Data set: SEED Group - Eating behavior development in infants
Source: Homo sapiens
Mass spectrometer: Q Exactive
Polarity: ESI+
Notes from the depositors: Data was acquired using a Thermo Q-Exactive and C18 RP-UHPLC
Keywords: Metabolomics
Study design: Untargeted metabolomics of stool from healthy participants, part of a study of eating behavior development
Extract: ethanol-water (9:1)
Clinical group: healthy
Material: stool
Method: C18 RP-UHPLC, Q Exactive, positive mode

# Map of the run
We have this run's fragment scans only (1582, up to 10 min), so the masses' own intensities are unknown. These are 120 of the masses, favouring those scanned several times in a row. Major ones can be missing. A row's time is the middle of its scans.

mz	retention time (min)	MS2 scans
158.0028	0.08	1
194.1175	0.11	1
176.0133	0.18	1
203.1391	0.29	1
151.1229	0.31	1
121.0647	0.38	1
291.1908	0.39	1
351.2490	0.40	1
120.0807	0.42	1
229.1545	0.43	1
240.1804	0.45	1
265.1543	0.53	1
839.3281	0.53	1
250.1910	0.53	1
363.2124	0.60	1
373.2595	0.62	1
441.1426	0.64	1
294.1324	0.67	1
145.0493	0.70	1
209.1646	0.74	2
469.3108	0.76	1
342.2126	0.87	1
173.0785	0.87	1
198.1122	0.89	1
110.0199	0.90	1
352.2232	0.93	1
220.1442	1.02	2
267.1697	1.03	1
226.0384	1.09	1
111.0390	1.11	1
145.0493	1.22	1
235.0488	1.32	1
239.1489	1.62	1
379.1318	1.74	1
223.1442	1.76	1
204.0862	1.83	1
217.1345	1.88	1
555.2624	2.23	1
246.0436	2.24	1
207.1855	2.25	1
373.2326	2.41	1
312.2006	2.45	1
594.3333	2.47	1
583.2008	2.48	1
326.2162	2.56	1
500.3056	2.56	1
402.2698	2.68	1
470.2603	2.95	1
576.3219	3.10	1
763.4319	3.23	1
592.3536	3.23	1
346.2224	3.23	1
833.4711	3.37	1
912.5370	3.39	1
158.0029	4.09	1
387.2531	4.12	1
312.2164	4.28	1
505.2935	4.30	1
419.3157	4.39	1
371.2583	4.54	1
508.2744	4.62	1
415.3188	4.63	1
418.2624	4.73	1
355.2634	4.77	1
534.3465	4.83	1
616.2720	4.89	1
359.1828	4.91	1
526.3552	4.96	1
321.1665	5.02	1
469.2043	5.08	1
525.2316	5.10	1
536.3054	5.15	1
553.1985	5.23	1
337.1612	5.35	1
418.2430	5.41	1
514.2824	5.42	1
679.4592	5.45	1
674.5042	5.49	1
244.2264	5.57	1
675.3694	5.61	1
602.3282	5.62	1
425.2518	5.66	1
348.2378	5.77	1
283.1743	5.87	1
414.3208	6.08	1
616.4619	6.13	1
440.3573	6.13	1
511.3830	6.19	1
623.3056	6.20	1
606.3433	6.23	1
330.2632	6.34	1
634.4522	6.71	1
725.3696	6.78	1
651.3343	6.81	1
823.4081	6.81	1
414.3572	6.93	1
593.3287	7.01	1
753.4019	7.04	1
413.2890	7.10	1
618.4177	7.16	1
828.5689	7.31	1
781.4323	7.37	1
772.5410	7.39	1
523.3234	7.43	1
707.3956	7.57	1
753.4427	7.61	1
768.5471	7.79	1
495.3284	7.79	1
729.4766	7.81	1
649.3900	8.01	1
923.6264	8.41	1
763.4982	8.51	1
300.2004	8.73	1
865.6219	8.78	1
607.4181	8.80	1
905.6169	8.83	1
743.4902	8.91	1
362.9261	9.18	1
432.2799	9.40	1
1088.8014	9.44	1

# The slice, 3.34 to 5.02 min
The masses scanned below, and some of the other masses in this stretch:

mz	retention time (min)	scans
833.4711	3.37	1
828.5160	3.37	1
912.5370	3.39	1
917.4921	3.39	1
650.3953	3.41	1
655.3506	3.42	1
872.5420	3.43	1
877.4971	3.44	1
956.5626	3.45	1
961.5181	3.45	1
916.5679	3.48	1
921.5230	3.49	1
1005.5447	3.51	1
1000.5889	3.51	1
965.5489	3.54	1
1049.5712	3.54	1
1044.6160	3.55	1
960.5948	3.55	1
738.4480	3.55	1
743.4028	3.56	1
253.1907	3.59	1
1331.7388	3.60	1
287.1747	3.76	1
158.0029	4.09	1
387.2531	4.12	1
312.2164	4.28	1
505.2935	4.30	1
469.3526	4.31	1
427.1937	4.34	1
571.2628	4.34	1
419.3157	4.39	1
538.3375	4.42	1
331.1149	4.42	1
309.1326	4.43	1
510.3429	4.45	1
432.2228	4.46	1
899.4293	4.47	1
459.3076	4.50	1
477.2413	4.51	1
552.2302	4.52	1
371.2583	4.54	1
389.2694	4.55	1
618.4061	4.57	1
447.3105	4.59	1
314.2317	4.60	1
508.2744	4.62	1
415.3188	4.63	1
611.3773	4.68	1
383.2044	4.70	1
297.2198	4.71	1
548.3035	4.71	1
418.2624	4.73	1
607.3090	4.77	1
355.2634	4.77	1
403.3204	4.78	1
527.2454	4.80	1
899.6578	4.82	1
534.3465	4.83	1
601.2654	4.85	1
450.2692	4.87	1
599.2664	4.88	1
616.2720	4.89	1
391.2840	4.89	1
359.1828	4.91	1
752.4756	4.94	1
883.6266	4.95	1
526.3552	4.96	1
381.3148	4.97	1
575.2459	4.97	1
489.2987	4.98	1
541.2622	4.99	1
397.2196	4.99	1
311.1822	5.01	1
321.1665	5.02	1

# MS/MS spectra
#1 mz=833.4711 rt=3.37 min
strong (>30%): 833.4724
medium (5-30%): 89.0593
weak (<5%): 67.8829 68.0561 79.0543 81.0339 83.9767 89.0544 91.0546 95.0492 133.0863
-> [M+Na]+ of C36H74O19; best candidate, uncertain: OCCOCCOCCOCCOCCOCCOCCOCCOCCOCCOCCOCCOCCOCCOCCOCCOCCOCCO. Class: Organooxygen compounds. This ion alone may not settle the call.

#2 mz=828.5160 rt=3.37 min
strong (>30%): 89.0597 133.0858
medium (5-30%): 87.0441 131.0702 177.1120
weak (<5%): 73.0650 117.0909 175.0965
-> Elutes with scan 1, and together they fit one molecule, C36H74O19, as [M+Na]+ there and [M+NH4]+ here. Assigned product ions: 177.1120 C8H17O4+, 89.0597 C4H9O2+, 87.0441 C4H7O2+. Likely OCCOCCOCCOCCOCCOCCOCCOCCOCCOCCOCCOCCOCCOCCOCCOCCOCCOCCO (C36H74O19, [M+NH4]+).
Ranked candidates for C36H74O19 [M+NH4]+:
- OCCOCCOCCOCCOCCOCCOCCOCCOCCOCCOCCOCCOCCOCCOCCOCCOCCOCCO 70%
- not listed 30%

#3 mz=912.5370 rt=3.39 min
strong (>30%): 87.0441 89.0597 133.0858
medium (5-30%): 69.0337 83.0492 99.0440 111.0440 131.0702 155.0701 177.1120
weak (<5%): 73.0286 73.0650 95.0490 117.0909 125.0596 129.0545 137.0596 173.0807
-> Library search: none. No confident formula. Low-mass fragments fit 111.0440 C6H7O2+, 99.0440 C5H7O2+, 89.0597 C4H9O2+, 87.0441 C4H7O2+, 69.0337 C4H5O+. Commonly read as 89.0597 (polyethylene glycol unit), though other structures fit.

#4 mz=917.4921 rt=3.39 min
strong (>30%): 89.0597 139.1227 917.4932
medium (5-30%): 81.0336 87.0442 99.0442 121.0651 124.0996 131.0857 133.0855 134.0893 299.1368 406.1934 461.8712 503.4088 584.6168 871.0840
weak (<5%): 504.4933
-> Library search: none. No confident formula. Low-mass fragments fit 139.1227 C8H15N2+, 131.0857 C10H11+, 89.0597 C4H9O2+, 87.0442 C4H7O2+, 81.0336 C5H5O+. Commonly read as 89.0597 (polyethylene glycol unit), though other structures fit.

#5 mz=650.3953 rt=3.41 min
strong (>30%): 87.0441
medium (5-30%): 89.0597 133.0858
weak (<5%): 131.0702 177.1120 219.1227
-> Fragment formulas: 131.0702 C6H11O3+, 89.0597 C4H9O2+, 87.0441 C4H7O2+. Likely CC(=O)OCCOCCOCCOCCOCCOCCOCCOCCOCCOCCOCCOCCOCCO (C28H56O15, [M+NH4]+).
Ranked candidates for C28H56O15 [M+NH4]+:
- CC(=O)OCCOCCOCCOCCOCCOCCOCCOCCOCCOCCOCCOCCOCCO 75%
- not listed 25%

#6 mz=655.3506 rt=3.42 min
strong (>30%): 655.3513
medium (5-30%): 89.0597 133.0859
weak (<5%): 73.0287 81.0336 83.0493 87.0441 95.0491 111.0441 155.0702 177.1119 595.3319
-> Appears at about the same time as scan 5, and the two masses fit one molecule, C28H56O15, as [M+NH4]+ there and [M+Na]+ here. So this ion is probably C28H56NaO15+.

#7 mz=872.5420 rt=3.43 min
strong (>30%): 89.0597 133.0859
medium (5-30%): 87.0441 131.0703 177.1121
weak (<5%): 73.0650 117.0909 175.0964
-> Fragment formulas: 89.0597 C4H9O2+, 87.0441 C4H7O2+. Likely OCCOCCOCCOCCOCCOCCOCCOCCOCCOCCOCCOCCOCCOCCOCCOCCOCCOCCOCCO (C38H78O20, [M+NH4]+).
Ranked candidates for C38H78O20 [M+NH4]+:
- OCCOCCOCCOCCOCCOCCOCCOCCOCCOCCOCCOCCOCCOCCOCCOCCOCCOCCOCCO 73%
- not listed 27%

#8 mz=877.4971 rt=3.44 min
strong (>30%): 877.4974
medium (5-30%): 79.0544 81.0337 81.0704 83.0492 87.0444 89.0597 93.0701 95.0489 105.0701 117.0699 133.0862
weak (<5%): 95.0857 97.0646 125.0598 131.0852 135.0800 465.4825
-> Elutes with scan 7, and together they fit one molecule, C38H78O20, as [M+NH4]+ there and [M+Na]+ here. [M+Na]+ of C38H78O20; best candidate, uncertain: OCCOCCOCCOCCOCCOCCOCCOCCOCCOCCOCCOCCOCCOCCOCCOCCOCCOCCOCCO. This ion alone may not settle the call.

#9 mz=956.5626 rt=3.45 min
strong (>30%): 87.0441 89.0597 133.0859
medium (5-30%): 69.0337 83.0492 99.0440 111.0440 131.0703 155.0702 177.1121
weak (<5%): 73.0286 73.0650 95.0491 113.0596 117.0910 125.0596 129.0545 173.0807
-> Assigned ions: 99.0440 C5H7O2+, 89.0597 C4H9O2+, 87.0441 C4H7O2+. Best ion formula, uncertain: C42H86NO22+.
Ranked candidates for C42H82O22 [M+NH4]+:
- OCCOCCOCCOCCOCCOCCOCCOCCOCCOC1COC2C(OCCOCCOCCOCCOCCOCCOCCOCCOCCO)COC12 (in silico) 11%
- not listed 89%

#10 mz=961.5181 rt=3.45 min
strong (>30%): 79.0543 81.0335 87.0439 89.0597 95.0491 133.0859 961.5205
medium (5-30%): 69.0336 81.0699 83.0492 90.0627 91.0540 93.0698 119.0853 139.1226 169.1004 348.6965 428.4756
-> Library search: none. No confident formula. Low-mass fragments fit 95.0491 C6H7O+, 89.0597 C4H9O2+, 87.0439 C4H7O2+, 81.0335 C5H5O+, 79.0543 C6H7+. Commonly read as 89.0597 (polyethylene glycol unit), though other structures fit.

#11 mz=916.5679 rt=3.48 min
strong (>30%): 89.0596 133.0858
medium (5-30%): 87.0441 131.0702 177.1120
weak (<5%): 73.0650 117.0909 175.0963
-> Peaks explained: 89.0596 C4H9O2+, 87.0441 C4H7O2+. Likely OCCOCCOCCOCCOCCOCCOCCOCCOCCOCCOCCOCCOCCOCCOCCOCCOCCOCCOCCOCCO (C40H82O21, [M+NH4]+).
Ranked candidates for C40H82O21 [M+NH4]+:
- OCCOCCOCCOCCOCCOCCOCCOCCOCCOCCOCCOCCOCCOCCOCCOCCOCCOCCOCCOCCO 77%
- not listed 23%

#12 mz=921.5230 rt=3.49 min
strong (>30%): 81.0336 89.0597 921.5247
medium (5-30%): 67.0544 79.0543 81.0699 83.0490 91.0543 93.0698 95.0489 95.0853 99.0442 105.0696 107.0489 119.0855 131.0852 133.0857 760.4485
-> Appears at about the same time as scan 11, and together they fit one molecule, C40H82O21, as [M+NH4]+ there and [M+Na]+ here. [M+Na]+ of C40H82O21; best candidate, uncertain: OCCOCCOCCOCCOCCOCCOCCOCCOCCOCCOCCOCCOCCOCCOCCOCCOCCOCCOCCOCCO. A better scan would help confirm this.
Ranked candidates for C40H82O21 [M+Na]+:
- OCCOCCOCCOCCOCCOCCOCCOCCOCCOCCOCCOCCOCCOCCOCCOCCOCCOCCOCCOCCO 60%
- not listed 40%

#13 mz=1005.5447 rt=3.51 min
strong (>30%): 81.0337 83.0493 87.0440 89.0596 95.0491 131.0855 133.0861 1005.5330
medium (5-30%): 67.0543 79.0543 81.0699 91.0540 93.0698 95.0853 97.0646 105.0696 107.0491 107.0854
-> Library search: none. No confident formula. Low-mass fragments fit 95.0491 C6H7O+, 89.0596 C4H9O2+, 87.0440 C4H7O2+, 83.0493 C5H7O+, 81.0337 C5H5O+. Commonly read as 89.0596 (polyethylene glycol unit), though other structures fit.

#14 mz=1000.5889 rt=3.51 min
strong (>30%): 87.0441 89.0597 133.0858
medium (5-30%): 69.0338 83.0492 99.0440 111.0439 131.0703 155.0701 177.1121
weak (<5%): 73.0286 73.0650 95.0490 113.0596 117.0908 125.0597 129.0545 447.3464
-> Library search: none. No confident formula. Low-mass fragments fit 155.0701 C8H11O3+, 99.0440 C5H7O2+, 89.0597 C4H9O2+, 87.0441 C4H7O2+, 69.0338 C4H5O+. Commonly read as 89.0597 (polyethylene glycol unit), though other structures fit.

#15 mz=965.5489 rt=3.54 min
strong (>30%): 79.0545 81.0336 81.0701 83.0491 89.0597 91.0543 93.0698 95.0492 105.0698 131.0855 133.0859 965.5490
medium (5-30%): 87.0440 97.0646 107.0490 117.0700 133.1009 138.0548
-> Ion C44H85O22+, likely [2M+H]+ of C22H42O11; structure open. This ion alone may not settle the call.

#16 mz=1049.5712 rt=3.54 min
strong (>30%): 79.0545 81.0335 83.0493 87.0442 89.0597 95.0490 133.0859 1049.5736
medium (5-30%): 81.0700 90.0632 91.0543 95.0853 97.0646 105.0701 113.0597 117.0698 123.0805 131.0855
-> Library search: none. No confident formula. Low-mass fragments fit 95.0490 C6H7O+, 89.0597 C4H9O2+, 83.0493 C5H7O+, 81.0335 C5H5O+, 79.0545 C6H7+. Commonly read as 89.0597 (polyethylene glycol unit), though other structures fit.

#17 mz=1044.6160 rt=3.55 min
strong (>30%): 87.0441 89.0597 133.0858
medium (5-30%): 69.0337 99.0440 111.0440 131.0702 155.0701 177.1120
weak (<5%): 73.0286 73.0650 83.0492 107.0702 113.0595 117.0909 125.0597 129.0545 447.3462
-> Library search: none. No confident formula. Low-mass fragments fit 111.0440 C6H7O2+, 99.0440 C5H7O2+, 89.0597 C4H9O2+, 87.0441 C4H7O2+, 69.0337 C4H5O+. Commonly read as 89.0597 (polyethylene glycol unit), though other structures fit.

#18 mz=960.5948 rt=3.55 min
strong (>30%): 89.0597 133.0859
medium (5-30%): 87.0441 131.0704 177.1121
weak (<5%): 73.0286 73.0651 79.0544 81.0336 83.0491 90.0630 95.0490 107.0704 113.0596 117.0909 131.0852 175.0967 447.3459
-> Likely OCCOCCOCCOCCOCCOCCOCCOCCOCCOCCOCCOCCOCCOCCOCCOCCOCCOCCOCCOCCOCCO (C42H86O22, [M+NH4]+). A better scan would help confirm this.
Ranked candidates for C42H86O22 [M+NH4]+:
- OCCOCCOCCOCCOCCOCCOCCOCCOCCOCCOCCOCCOCCOCCOCCOCCOCCOCCOCCOCCOCCO 72%
- not listed 28%

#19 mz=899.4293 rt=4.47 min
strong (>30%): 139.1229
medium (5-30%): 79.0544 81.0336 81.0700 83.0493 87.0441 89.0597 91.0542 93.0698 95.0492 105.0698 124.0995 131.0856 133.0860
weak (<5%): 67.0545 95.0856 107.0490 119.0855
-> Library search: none. No confident formula. Low-mass fragments fit 139.1229 C8H15N2+, 89.0597 C4H9O2+, 83.0493 C5H7O+, 81.0336 C5H5O+, 79.0544 C6H7+.

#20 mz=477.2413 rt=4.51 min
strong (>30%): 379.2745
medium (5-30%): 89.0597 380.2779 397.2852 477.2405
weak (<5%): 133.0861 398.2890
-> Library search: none. Tentative formulas, best first: C25H37N2O5S+ 0.18. Precursor loses SO3 to 397.2852. Low-mass fragments fit 89.0597 C4H9O2+.

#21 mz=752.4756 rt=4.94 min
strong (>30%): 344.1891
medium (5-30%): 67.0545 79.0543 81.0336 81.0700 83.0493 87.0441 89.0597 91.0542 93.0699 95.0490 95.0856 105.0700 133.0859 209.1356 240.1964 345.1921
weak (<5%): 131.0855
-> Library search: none. No confident formula. Low-mass fragments fit 93.0699 C7H9+, 89.0597 C4H9O2+, 87.0441 C4H7O2+, 81.0336 C5H5O+, 79.0543 C6H7+. Commonly read as 89.0597 (polyethylene glycol unit), though other structures fit.

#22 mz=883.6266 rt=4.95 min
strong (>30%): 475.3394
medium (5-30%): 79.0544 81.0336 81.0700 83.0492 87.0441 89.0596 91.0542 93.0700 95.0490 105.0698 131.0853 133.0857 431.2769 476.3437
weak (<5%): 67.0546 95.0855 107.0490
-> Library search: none. No confident formula. Low-mass fragments fit 89.0596 C4H9O2+, 83.0492 C5H7O+, 81.0700 C6H9+, 81.0336 C5H5O+, 79.0544 C6H7+.

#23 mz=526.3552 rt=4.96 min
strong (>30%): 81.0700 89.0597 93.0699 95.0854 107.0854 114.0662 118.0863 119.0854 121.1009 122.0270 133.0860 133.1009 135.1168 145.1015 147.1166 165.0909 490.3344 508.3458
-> Assigned product ions: 490.3344 C29H48NO3S+, 165.0909 C10H13O2+, 145.1015 C11H13+, 122.0270 C3H8NO2S+, 95.0854 C7H11+, 81.0700 C6H9+. Ion C29H52NO5S+, likely [M+H]+ of C29H51NO5S; structure open.

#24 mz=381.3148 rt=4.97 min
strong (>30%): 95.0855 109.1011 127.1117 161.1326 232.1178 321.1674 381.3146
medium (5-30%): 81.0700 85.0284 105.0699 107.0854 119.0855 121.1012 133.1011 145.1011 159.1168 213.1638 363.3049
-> Fragments: 363.3049 C27H39+, 161.1326 C12H17+, 127.1117 C8H15O+, 109.1011 C8H13+, 95.0855 C7H11+, 81.0700 C6H9+. Ion formula C27H41O+; adduct and structure open. May be an in-source fragment.

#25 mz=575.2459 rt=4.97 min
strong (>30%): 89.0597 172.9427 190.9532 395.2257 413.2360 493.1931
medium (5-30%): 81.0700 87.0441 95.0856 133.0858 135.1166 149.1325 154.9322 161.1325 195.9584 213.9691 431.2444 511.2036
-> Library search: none. No confident formula. Low-mass fragments fit 161.1325 C12H17+, 149.1325 C11H17+, 89.0597 C4H9O2+, 87.0441 C4H7O2+, 81.0700 C6H9+. Commonly read as 89.0597 (polyethylene glycol unit), though other structures fit.

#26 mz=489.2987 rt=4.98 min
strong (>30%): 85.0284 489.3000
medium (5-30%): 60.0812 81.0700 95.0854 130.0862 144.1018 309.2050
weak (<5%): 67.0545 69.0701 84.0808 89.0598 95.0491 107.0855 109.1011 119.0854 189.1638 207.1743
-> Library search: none. Tentative formulas, best first: C24H45N2O6S+ 0.30. Low-mass fragments fit 144.1018 C7H14NO2+, 130.0862 C6H12NO2+, 95.0854 C7H11+, 85.0284 C4H5O2+, 60.0812 C3H10N+. Commonly read as 85.0284 (the acylcarnitine marker), though other structures fit.

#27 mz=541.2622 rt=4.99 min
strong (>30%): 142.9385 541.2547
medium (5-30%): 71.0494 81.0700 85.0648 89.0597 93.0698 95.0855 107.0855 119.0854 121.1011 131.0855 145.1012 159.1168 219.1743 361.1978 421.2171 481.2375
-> Best ion formula, uncertain: C27H41O11+. A better scan would help confirm this.

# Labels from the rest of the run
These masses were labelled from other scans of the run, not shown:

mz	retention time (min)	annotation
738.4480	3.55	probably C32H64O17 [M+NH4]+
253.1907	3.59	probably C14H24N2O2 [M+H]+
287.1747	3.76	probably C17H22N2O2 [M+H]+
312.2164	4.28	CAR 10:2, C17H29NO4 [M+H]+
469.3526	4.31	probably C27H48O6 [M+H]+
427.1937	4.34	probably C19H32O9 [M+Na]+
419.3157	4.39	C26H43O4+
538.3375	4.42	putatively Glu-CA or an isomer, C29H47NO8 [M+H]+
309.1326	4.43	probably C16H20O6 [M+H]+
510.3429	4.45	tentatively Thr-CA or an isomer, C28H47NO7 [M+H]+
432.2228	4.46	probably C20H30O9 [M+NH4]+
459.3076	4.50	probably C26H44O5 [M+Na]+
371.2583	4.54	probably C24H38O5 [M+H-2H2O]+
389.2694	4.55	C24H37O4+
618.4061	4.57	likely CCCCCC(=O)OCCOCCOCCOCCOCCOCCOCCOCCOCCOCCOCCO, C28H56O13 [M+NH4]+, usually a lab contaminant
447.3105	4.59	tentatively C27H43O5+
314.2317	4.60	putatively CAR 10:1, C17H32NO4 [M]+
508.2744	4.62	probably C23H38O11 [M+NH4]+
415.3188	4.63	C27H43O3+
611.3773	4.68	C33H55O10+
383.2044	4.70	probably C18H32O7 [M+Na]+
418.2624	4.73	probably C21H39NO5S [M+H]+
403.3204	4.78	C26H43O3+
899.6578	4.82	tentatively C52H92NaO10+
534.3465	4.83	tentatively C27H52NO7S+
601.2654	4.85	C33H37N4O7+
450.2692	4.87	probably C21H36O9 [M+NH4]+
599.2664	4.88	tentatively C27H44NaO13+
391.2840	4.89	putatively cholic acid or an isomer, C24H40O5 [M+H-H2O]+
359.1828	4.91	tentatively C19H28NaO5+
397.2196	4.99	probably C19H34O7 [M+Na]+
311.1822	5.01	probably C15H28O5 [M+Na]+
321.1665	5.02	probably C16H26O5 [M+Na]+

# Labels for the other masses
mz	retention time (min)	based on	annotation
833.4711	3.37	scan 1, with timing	probably [M+Na]+ of the molecule that gives 828.5160 (C36H74O19), usually a lab contaminant
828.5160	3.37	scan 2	likely OCCOCCOCCOCCOCCOCCOCCOCCOCCOCCOCCOCCOCCOCCOCCOCCOCCOCCO, C36H74O19 [M+NH4]+, usually a lab contaminant
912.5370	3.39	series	probably a PEG-type polymer or detergent, one of a series with steps of C2H4O
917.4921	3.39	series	probably a PEG-type polymer or detergent, one of a series with steps of C2H4O
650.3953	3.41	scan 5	likely CC(=O)OCCOCCOCCOCCOCCOCCOCCOCCOCCOCCOCCOCCOCCO, C28H56O15 [M+NH4]+, usually a lab contaminant
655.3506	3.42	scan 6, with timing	probably [M+Na]+ of the molecule that gives 650.3953 (C28H56O15), usually a lab contaminant
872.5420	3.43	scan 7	likely OCCOCCOCCOCCOCCOCCOCCOCCOCCOCCOCCOCCOCCOCCOCCOCCOCCOCCOCCO, C38H78O20 [M+NH4]+, usually a lab contaminant
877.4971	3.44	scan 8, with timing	probably [M+Na]+ of the molecule that gives 872.5420 (C38H78O20), usually a lab contaminant
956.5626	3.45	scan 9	tentatively C42H86NO22+, in a PEG-type series, so probably a contaminant
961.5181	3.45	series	probably a PEG-type polymer or detergent, one of a series with steps of C2H4O
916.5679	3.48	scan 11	likely OCCOCCOCCOCCOCCOCCOCCOCCOCCOCCOCCOCCOCCOCCOCCOCCOCCOCCOCCOCCO, C40H82O21 [M+NH4]+, usually a lab contaminant
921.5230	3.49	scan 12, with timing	probably [M+Na]+ of the molecule that gives 916.5679 (C40H82O21), usually a lab contaminant
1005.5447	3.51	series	probably a PEG-type polymer or detergent, one of a series with steps of C2H4O
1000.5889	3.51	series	probably a PEG-type polymer or detergent, one of a series with steps of C2H4O
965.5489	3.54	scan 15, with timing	probably C22H42O11 [2M+H]+, though it may just be [M+Na]+ of the molecule that gives 960.5948 (C42H86O22), usually a lab contaminant
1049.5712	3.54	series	probably a PEG-type polymer or detergent, one of a series with steps of C2H4O
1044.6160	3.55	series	probably a PEG-type polymer or detergent, one of a series with steps of C2H4O
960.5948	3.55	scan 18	likely OCCOCCOCCOCCOCCOCCOCCOCCOCCOCCOCCOCCOCCOCCOCCOCCOCCOCCOCCOCCOCCO, C42H86O22 [M+NH4]+, usually a lab contaminant
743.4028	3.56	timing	probably [M+Na]+ of the molecule that gives 738.4480 (C32H64O17)
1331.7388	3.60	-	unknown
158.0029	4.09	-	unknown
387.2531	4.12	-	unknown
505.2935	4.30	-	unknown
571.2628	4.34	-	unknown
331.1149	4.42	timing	probably [M+Na]+ of the molecule that gives 309.1326 (C16H20O6)
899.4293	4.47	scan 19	unknown
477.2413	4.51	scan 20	unknown
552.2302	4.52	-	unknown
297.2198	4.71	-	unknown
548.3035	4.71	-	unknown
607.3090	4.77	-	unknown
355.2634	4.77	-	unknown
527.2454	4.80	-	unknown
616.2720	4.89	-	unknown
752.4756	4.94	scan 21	unknown
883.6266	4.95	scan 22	unknown
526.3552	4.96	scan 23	probably C29H51NO5S [M+H]+
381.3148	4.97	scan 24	C27H41O+
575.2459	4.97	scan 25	unknown
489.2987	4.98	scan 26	unknown
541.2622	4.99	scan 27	tentatively C27H41O11+

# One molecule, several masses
- At 3.37 min, 2 masses probably come from one molecule, likely OCCOCCOCCOCCOCCOCCOCCOCCOCCOCCOCCOCCOCCOCCOCCOCCOCCOCCO (C36H74O19), usually a lab contaminant: 828.5160 [M+NH4]+ and 833.4711 [M+Na]+.
- At 3.41 min, 2 masses probably come from one molecule, likely CC(=O)OCCOCCOCCOCCOCCOCCOCCOCCOCCOCCOCCOCCOCCO (C28H56O15), usually a lab contaminant: 650.3953 [M+NH4]+ and 655.3506 [M+Na]+.
- At 3.43 min, 2 masses probably come from one molecule, likely OCCOCCOCCOCCOCCOCCOCCOCCOCCOCCOCCOCCOCCOCCOCCOCCOCCOCCOCCO (C38H78O20), usually a lab contaminant: 872.5420 [M+NH4]+ and 877.4971 [M+Na]+.
- At 3.48 min, 2 masses probably come from one molecule, likely OCCOCCOCCOCCOCCOCCOCCOCCOCCOCCOCCOCCOCCOCCOCCOCCOCCOCCOCCOCCO (C40H82O21), usually a lab contaminant: 916.5679 [M+NH4]+ and 921.5230 [M+Na]+.
- At 3.55 min, 2 masses probably come from one molecule, C32H64O17: 738.4480 [M+NH4]+ and 743.4028 [M+Na]+.
- At 4.43 min, 2 masses probably come from one molecule, C16H20O6: 309.1326 [M+H]+ and 331.1149 [M+Na]+.